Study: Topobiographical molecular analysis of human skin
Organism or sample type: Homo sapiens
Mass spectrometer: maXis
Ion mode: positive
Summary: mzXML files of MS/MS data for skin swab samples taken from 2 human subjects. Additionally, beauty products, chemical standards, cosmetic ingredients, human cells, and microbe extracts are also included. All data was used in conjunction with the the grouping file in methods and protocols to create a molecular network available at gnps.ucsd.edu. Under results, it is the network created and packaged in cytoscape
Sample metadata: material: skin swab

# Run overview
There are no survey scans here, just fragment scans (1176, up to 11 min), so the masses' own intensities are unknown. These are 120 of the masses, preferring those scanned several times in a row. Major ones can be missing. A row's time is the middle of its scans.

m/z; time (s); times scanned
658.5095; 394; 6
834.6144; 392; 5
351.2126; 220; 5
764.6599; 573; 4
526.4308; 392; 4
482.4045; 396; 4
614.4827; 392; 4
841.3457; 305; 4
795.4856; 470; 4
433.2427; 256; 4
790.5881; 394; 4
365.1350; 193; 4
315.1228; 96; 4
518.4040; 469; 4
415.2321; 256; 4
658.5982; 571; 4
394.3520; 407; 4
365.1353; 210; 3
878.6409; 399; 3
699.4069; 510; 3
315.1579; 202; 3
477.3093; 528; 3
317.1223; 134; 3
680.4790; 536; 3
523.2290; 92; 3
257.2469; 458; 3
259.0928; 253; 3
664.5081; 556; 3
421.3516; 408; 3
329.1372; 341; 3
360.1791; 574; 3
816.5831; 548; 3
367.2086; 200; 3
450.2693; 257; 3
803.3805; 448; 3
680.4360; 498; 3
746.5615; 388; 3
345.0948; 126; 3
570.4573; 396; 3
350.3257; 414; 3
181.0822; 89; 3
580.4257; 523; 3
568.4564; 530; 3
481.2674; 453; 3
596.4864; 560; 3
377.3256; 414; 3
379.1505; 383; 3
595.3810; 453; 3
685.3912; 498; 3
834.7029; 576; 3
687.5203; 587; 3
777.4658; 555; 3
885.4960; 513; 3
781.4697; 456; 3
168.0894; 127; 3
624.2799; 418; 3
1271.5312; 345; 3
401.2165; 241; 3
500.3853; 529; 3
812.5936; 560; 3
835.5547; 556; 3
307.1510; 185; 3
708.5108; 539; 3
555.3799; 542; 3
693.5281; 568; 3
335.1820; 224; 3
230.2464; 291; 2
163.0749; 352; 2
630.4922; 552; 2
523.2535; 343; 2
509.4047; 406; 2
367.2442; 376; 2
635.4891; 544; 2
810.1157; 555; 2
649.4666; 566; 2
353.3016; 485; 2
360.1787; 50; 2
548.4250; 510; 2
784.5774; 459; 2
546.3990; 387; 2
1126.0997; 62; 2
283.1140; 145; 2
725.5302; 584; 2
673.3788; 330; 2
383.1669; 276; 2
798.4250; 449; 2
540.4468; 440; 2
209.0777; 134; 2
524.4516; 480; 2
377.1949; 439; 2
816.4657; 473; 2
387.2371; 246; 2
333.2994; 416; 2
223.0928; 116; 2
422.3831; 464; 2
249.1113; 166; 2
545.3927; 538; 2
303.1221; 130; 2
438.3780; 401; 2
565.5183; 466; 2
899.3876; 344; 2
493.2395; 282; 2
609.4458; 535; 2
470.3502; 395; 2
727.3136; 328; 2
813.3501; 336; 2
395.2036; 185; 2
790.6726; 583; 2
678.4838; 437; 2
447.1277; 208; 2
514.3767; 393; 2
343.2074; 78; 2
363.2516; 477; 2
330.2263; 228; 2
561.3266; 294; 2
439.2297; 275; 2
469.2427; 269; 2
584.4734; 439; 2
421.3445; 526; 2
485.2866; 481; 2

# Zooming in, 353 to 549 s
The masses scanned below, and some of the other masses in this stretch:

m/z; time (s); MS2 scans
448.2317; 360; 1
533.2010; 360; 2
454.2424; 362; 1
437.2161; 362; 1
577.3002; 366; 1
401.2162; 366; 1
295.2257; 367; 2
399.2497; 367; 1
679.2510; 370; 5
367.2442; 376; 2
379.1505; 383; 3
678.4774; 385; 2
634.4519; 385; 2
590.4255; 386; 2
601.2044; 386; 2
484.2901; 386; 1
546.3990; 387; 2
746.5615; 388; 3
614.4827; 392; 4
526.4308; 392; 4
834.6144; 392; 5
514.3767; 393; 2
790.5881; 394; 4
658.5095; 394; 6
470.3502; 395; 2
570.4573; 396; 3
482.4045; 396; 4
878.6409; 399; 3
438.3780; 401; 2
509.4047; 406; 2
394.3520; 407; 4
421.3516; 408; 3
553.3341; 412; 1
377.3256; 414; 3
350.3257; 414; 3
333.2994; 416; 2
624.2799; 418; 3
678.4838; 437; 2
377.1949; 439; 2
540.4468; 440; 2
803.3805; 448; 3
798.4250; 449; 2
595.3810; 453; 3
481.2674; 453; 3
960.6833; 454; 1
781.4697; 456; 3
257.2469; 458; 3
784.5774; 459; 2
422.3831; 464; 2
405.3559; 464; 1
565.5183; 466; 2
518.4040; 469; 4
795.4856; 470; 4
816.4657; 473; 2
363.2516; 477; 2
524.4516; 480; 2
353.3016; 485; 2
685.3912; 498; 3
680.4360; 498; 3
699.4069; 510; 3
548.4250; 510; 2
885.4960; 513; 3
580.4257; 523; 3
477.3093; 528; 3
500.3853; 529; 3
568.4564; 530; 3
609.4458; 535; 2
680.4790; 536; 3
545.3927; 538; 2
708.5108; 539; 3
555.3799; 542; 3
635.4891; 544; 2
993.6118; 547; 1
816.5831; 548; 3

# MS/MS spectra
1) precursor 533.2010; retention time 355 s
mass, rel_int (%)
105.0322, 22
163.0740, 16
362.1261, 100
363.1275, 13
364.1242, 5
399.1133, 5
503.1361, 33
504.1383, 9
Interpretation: [M+H]+ of C26H25FN8O4; best candidate, uncertain: C#CCN(Cc1cc2c(=O)[nH]c(C)nc2cc1C)c1ccc(C(=O)NC(CCc2nn[nH]n2)C(=O)O)c(F)c1. This scan alone may not settle the call.
Structure candidates for C26H25FN8O4 [M+H]+, most likely first:
- C#CCN(Cc1cc2c(=O)[nH]c(C)nc2cc1C)c1ccc(C(=O)NC(CCc2nn[nH]n2)C(=O)O)c(F)c1: 0.67
- other: 0.33

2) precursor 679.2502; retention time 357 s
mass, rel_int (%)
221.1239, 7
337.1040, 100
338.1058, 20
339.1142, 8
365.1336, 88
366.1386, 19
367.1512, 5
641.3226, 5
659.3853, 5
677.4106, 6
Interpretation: Best ion formula, uncertain: C35H35N8O5S+. This scan alone may not settle the call.
Structure candidates for C35H34N8O5S [M+H]+, most likely first:
- [C-]#[N+]C(=Cc1cc2c(s1)-c1ccc(N(C)CCOC(=O)NCc3ccc(COc4nc(N)nc5nc[nH]c45)cc3)cc1C2(C)C)C(=O)OC: 0.21
- COC(=O)C(C#N)=Cc1cc2c(s1)-c1ccc(N(C)CCOC(=O)NCc3ccc(COc4nc(N)nc5nc[nH]c45)cc3)cc1C2(C)C: 0.11
- other: 0.68

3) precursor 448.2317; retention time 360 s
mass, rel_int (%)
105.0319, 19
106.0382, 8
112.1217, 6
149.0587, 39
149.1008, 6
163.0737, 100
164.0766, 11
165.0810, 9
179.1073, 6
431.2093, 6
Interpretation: Ion C24H34NO7+, likely [M+NH4]+ of C24H30O7; structure open. This scan alone may not settle the call.
Peak formulas, by exact mass:
- 179.1073 C11H15O2+
- 163.0737 C10H11O2+
- 149.0587 C9H9O2+
- 105.0319 C7H5O+

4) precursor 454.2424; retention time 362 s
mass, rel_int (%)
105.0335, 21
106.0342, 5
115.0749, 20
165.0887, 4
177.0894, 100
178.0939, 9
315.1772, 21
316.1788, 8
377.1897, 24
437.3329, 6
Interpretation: Ion C23H36NO8+, likely [M+NH4]+ of C23H32O8; structure open. This scan alone may not settle the call.
Peak formulas, by exact mass:
- 377.1897 C21H29O6+ (C2H7NO2 lost)
- 315.1772 C16H27O6+
- 177.0894 C11H13O2+
- 165.0887 C10H13O2+
- 115.0749 C6H11O2+
- 105.0335 C7H5O+

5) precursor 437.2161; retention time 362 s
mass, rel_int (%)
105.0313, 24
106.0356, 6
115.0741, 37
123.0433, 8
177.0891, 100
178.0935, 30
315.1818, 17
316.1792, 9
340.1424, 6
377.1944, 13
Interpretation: Elutes with scan 4, and the two masses fit one molecule, C23H32O8, as [M+NH4]+ there and [M+H]+ here. The ion is then C23H33O8+.
Peak formulas, by exact mass:
- 377.1944 C21H29O6+ (C2H4O2 lost)
- 315.1818 C16H27O6+
- 177.0891 C11H13O2+
- 123.0433 C7H7O2+
- 115.0741 C6H11O2+
- 105.0313 C7H5O+

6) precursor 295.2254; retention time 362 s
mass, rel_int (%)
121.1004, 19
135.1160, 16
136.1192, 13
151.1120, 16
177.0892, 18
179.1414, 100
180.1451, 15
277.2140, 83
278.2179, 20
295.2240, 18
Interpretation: A weak lead: FA 18:3;O, C18H30O3, [M+H]+.
Peak formulas, by exact mass:
- 295.2240 precursor
- 277.2140 C18H29O2+ (H2O lost)
- 179.1414 C12H19O+
- 151.1120 C10H15O+
- 135.1160 C10H15+
- 121.1004 C9H13+

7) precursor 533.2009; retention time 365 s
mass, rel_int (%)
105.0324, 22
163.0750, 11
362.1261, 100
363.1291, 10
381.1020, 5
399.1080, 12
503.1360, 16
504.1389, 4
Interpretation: [M+H]+ of C26H25FN8O4; best candidate, uncertain: C#CCN(Cc1cc2c(=O)[nH]c(C)nc2cc1C)c1ccc(C(=O)NC(CCc2nn[nH]n2)C(=O)O)c(F)c1. This scan alone may not settle the call.
Structure candidates for C26H25FN8O4 [M+H]+, most likely first:
- C#CCN(Cc1cc2c(=O)[nH]c(C)nc2cc1C)c1ccc(C(=O)NC(CCc2nn[nH]n2)C(=O)O)c(F)c1: 0.61
- other: 0.39

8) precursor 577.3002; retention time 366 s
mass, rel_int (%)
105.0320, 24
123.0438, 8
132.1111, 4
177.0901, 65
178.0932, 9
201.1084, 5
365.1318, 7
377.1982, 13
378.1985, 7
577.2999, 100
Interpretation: Best ion formula, uncertain: C31H45O10+. Another ion of the same compound would help confirm this.
Peak formulas, by exact mass:
- 577.2999 precursor
- 377.1982 C21H29O6+
- 177.0901 C11H13O2+
- 123.0438 C7H7O2+
- 105.0320 C7H5O+

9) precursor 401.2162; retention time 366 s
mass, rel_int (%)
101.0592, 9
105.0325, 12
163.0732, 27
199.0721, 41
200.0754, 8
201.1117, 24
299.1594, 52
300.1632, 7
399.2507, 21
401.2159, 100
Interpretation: [M+H]+ of C20H32O8; best candidate, uncertain: (AA-BD)2 cylic, O=C1CCCCC(=O)OCCCCOC(=O)CCCCC(=O)OCCCCO1.
Structure candidates for C20H32O8 [M+H]+, most likely first:
- (AA-BD)2 cylic, O=C1CCCCC(=O)OCCCCOC(=O)CCCCC(=O)OCCCCO1: 0.59
- other: 0.41
Peak formulas, by exact mass:
- 401.2159 precursor
- 299.1594 C19H23O3+
- 201.1117 C10H17O4+
- 199.0721 C13H11O2+
- 163.0732 C10H11O2+
- 105.0325 C7H5O+
- 101.0592 C5H9O2+

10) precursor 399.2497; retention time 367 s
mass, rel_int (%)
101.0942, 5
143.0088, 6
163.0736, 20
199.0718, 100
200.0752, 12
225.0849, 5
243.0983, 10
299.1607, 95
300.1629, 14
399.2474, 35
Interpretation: [M+H]+ of C18H39O7P, probably Tri(butoxyethyl)phosphate, CCCCOCCOP(=O)(OCCOCCCC)OCCOCCCC. Class: Organic phosphoric acids and derivatives.
Structure candidates for C18H39O7P [M+H]+, most likely first:
- Tri(butoxyethyl)phosphate, CCCCOCCOP(=O)(OCCOCCCC)OCCOCCCC: 0.87
- other: 0.13
Peak formulas, by exact mass:
- 399.2474 precursor
- 299.1607 C12H28O6P+ from *OP(=O)(OCCOCCCC)OCCOCCCC
- 243.0983 C8H20O6P+
- 225.0849 C8H18O5P+
- 199.0718 C6H16O5P+
- 163.0736 C10H11O2+
- 143.0088 C2H8O5P+
- 101.0942 C6H13O+ from *CCOCCCC

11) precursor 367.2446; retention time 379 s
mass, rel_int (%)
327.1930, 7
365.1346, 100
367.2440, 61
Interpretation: Composition C19H36NaO5+; not identified further. Another ion of the same compound would help confirm this. Some main peaks are unassigned, so the spectrum may be mixed.

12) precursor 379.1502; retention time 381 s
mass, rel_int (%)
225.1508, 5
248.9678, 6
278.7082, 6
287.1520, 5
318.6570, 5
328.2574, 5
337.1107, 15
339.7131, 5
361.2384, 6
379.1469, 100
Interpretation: Best ion formula, uncertain: C21H24NaO5+. Another ion of the same compound would help confirm this.

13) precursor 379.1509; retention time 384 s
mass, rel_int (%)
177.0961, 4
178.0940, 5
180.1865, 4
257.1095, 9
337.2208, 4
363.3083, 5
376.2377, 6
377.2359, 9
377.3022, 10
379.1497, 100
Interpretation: Best ion formula, uncertain: C21H24NaO5+. Another ion of the same compound would help confirm this.

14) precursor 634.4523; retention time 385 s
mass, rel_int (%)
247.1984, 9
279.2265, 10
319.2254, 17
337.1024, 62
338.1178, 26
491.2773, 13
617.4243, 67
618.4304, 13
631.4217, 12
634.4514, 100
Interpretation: Best ion formula, uncertain: C33H64NO10+. This scan alone may not settle the call.

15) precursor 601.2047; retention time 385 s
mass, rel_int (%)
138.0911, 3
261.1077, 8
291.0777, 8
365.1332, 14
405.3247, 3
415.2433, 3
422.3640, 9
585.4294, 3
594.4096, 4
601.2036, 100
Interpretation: Best ion formula, uncertain: C32H34NaO10+. Another ion of the same compound would help confirm this.

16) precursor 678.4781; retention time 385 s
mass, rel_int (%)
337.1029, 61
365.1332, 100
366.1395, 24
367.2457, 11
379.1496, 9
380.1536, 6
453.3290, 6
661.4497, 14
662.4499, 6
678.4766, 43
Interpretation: Best ion formula, uncertain: C35H68NO11+. This scan alone may not settle the call.

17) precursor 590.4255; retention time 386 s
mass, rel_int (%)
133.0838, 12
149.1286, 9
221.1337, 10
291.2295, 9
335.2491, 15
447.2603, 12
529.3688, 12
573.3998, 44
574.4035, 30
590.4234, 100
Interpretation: Ion C31H60NO9+, likely [M+NH4]+ of C31H56O9; structure open. This scan alone may not settle the call.
Structure candidates for C31H56O9 [M+NH4]+, most likely first:
- CCCCCCCCCc1ccc(OCCOCCOCCOCCOCCOCCOCCOCCO)cc1: 0.47
- CCCCCCC(C)(C)c1ccc(OCCOCCOCCOCCOCCOCCOCCOCCO)cc1: 0.03
- other: 0.50
Peak formulas, by exact mass:
- 590.4234 precursor
- 573.3998 C31H57O9+ (NH3 lost)
- 529.3688 C29H53O8+ (C2H7NO lost)
- 447.2603 C22H39O9+
- 291.2295 C19H31O2+
- 221.1337 C17H17+

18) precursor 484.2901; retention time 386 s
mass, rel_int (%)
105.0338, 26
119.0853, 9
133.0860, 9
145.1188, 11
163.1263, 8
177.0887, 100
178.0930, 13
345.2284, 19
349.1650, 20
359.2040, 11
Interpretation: Ion C25H42NO8+, likely [M+NH4]+ of C25H38O8; structure open. Class: Benzene and substituted derivatives. This scan alone may not settle the call.
Peak formulas, by exact mass:
- 359.2040 C18H31O7+
- 177.0887 C11H13O2+
- 133.0860 C6H13O3+
- 119.0853 C9H11+
- 105.0338 C7H5O+

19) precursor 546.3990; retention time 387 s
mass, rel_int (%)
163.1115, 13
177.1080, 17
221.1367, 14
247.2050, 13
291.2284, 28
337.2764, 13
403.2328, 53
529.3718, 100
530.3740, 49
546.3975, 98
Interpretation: Ion C29H56NO8+, likely [M+NH4]+ of C29H52O8; structure open. This scan alone may not settle the call.
Structure candidates for C29H52O8 [M+NH4]+, most likely first:
- CCCCCCC(C)(C)c1ccc(OCCOCCOCCOCCOCCOCCOCCO)cc1: 0.06
- CCCCCCCCCc1ccc(OCCOCCOCCOCCOCCOCCOCCO)cc1: 0.04
- other: 0.90
Peak formulas, by exact mass:
- 546.3975 precursor
- 529.3718 C29H53O8+ (NH3 lost)
- 403.2328 C20H35O8+
- 291.2284 C19H31O2+
- 247.2050 C17H27O+
- 163.1115 C11H15O+

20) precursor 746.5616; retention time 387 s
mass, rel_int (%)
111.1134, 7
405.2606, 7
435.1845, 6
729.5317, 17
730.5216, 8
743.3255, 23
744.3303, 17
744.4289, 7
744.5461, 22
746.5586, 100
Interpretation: Best ion formula, uncertain: C37H80NO13+. This scan alone may not settle the call.

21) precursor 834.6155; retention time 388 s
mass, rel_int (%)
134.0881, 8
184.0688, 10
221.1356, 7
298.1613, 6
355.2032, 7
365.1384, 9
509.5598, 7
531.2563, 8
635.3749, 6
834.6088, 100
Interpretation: Best ion formula, uncertain: C41H88NO15+. This scan alone may not settle the call.

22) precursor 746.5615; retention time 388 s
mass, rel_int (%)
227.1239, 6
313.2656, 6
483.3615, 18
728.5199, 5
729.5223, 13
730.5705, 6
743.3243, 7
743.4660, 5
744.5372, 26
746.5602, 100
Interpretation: Best ion formula, uncertain: C37H80NO13+. This scan alone may not settle the call.

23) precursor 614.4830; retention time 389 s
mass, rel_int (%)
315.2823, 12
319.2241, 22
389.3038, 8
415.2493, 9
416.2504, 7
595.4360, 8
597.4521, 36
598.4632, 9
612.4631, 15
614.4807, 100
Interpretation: Composition C31H68NO10+; not identified further. Class: Organooxygen compounds. This scan alone may not settle the call.
Peak formulas, by exact mass:
- 614.4807 precursor
- 597.4521 C31H65O10+ (NH3 lost)
- 416.2504 C17H38NO10+
- 415.2493 C18H39O10+
- 319.2241 C20H31O3+

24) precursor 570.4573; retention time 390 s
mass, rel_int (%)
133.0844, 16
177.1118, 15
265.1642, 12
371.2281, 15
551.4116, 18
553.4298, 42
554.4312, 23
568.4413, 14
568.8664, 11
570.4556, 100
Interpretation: Ion C29H64NO9+, likely [M+NH4]+ of C29H60O9; structure open. Class: Organooxygen compounds. This scan alone may not settle the call.
Structure candidates for C29H60O9 [M+NH4]+, most likely first:
- CCCCCCCCCCCCCOCCOCCOCCOCCOCCOCCOCCOCCO: 0.17
- other: 0.83
Peak formulas, by exact mass:
- 570.4556 precursor
- 553.4298 C29H61O9+ (NH3 lost)
- 371.2281 C16H35O9+
- 265.1642 C12H25O6+
- 177.1118 C8H17O4+
- 133.0844 C6H13O3+

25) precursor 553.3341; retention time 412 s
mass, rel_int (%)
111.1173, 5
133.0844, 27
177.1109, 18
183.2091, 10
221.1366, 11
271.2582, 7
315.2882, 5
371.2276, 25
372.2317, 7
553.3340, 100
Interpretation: Ion C28H50NaO9+, likely [M+Na]+ of C28H50O9; structure open. Class: Fatty Acyls. Another ion of the same compound would help confirm this.
Peak formulas, by exact mass:
- 553.3340 precursor
- 371.2276 C16H35O9+
- 315.2882 C19H39O3+
- 221.1366 C10H21O5+
- 183.2091 C13H27+
- 177.1109 C8H17O4+
- 133.0844 C6H13O3+
- 111.1173 C8H15+

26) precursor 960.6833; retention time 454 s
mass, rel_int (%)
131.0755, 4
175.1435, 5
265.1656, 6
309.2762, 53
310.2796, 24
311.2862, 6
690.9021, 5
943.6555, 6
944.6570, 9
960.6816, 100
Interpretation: Best ion formula, uncertain: C52H99NO12P+. Another ion of the same compound would help confirm this.
Peak formulas, by exact mass:
- 960.6816 precursor
- 944.6570 C51H95NO12P+ (CH4 lost)
- 943.6555 C52H96O12P+ (NH3 lost)
- 309.2762 C20H37O2+

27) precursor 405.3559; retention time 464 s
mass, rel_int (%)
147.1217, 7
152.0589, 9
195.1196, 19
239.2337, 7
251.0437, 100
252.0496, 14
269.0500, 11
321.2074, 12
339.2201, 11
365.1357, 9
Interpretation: Best ion formula, uncertain: C23H49O5+. This scan alone may not settle the call. Some main peaks are unassigned, so the spectrum may be mixed.

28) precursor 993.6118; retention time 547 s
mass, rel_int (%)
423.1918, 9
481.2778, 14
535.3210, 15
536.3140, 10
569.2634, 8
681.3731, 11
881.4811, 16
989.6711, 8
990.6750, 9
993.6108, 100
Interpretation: Ion C52H90NaO16+, likely [M+Na]+ of C52H90O16; structure open. This scan alone may not settle the call.
Peak formulas, by exact mass:
- 993.6108 precursor
- 881.4811 C44H74NaO16+

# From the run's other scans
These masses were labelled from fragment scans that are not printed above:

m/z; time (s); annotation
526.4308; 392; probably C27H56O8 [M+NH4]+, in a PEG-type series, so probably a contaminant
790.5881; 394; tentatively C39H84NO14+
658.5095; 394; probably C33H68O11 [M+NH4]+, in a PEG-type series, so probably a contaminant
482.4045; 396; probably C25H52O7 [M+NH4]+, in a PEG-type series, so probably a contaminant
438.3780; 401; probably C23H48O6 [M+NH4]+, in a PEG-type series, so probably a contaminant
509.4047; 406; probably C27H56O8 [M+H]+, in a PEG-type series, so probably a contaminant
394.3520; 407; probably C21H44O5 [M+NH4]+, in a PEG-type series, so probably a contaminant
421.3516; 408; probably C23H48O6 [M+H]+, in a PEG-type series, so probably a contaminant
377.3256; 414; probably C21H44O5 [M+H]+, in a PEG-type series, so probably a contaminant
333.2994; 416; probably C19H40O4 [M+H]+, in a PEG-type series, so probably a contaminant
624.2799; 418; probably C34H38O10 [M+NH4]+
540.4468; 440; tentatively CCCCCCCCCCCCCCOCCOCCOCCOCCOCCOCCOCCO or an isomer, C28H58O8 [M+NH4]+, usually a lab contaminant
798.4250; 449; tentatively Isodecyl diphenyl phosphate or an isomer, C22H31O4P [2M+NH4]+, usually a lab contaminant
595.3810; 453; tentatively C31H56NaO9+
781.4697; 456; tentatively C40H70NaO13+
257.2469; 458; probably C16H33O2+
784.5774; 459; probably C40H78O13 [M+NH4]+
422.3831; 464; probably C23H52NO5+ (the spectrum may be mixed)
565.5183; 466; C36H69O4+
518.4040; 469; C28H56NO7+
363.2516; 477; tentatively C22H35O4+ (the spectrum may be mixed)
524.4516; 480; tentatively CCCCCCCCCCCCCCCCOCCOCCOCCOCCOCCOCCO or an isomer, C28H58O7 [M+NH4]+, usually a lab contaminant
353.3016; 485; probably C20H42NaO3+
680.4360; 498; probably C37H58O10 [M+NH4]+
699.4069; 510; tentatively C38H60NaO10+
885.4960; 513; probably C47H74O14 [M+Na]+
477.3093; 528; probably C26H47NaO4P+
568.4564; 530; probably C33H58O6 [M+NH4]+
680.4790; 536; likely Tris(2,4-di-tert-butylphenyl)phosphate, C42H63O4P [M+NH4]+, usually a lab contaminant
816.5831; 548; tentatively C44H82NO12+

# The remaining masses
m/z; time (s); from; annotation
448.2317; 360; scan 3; probably C24H30O7 [M+NH4]+
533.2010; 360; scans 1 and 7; tentatively C#CCN(Cc1cc2c(=O)[nH]c(C)nc2cc1C)c1ccc(C(=O)NC(CCc2nn[nH]n2)C(=O)O)c(F)c1, C26H25FN8O4 [M+H]+
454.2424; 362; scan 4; probably C23H32O8 [M+NH4]+
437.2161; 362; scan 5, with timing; probably [M+H]+ of the molecule that gives 454.2424 (C23H32O8)
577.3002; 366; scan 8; tentatively C31H45O10+
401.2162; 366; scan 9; tentatively (AA-BD)2 cylic, C20H32O8 [M+H]+, usually a lab contaminant
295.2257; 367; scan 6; tentatively FA 18:3;O, C18H30O3 [M+H]+
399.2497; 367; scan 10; likely Tri(butoxyethyl)phosphate, C18H39O7P [M+H]+, usually a lab contaminant
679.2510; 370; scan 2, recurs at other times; tentatively C35H35N8O5S+ (perhaps background, or a peak's tail)
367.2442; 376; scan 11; probably C19H36NaO5+ (the spectrum may be mixed)
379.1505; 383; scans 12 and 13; tentatively C21H24NaO5+
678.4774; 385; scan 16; tentatively C35H68NO11+, in a PEG-type series, so probably a contaminant
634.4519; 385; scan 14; tentatively C33H64NO10+, in a PEG-type series, so probably a contaminant
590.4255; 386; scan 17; probably C31H56O9 [M+NH4]+, in a PEG-type series, so probably a contaminant
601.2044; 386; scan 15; tentatively C32H34NaO10+
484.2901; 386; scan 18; probably C25H38O8 [M+NH4]+
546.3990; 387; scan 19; probably C29H52O8 [M+NH4]+, in a PEG-type series, so probably a contaminant
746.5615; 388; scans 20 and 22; tentatively C37H80NO13+
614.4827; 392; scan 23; probably C31H68NO10+, in a PEG-type series, so probably a contaminant
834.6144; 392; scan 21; tentatively C41H88NO15+
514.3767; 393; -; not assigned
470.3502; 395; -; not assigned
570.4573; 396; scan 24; probably C29H60O9 [M+NH4]+, in a PEG-type series, so probably a contaminant
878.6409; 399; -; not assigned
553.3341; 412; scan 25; probably C28H50O9 [M+Na]+
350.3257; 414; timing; probably [M+NH4]+ of the molecule that gives 333.2994 (C19H40O4), in a PEG-type series, so probably a contaminant
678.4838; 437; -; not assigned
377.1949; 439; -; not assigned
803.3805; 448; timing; probably [2M+Na]+ of the molecule that gives 798.4250 (tentatively Isodecyl diphenyl phosphate or an isomer), usually a lab contaminant
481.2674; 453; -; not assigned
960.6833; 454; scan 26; tentatively C52H99NO12P+
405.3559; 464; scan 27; tentatively C23H49O5+ (the spectrum may be mixed)
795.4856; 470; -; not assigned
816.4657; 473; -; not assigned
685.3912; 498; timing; probably [M+Na]+ of the molecule that gives 680.4360 (C37H58O10)
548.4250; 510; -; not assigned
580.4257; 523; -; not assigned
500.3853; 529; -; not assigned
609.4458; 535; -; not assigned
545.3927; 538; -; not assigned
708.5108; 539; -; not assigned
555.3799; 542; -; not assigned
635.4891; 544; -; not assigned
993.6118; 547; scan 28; probably C52H90O16 [M+Na]+

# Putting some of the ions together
- At 362 s, 2 masses probably come from one molecule, C23H32O8: 454.2424 [M+NH4]+ and 437.2161 [M+H]+.
- At 416 s, 2 masses probably come from one molecule, C19H40O4, in a PEG-type series, so probably a contaminant: 333.2994 [M+H]+ and 350.3257 [M+NH4]+.
- At 449 s, 2 masses probably come from one molecule, tentatively Isodecyl diphenyl phosphate or an isomer (C22H31O4P), usually a lab contaminant: 798.4250 [2M+NH4]+ and 803.3805 [2M+Na]+.
- At 498 s, 2 masses probably come from one molecule, C37H58O10: 680.4360 [M+NH4]+ and 685.3912 [M+Na]+.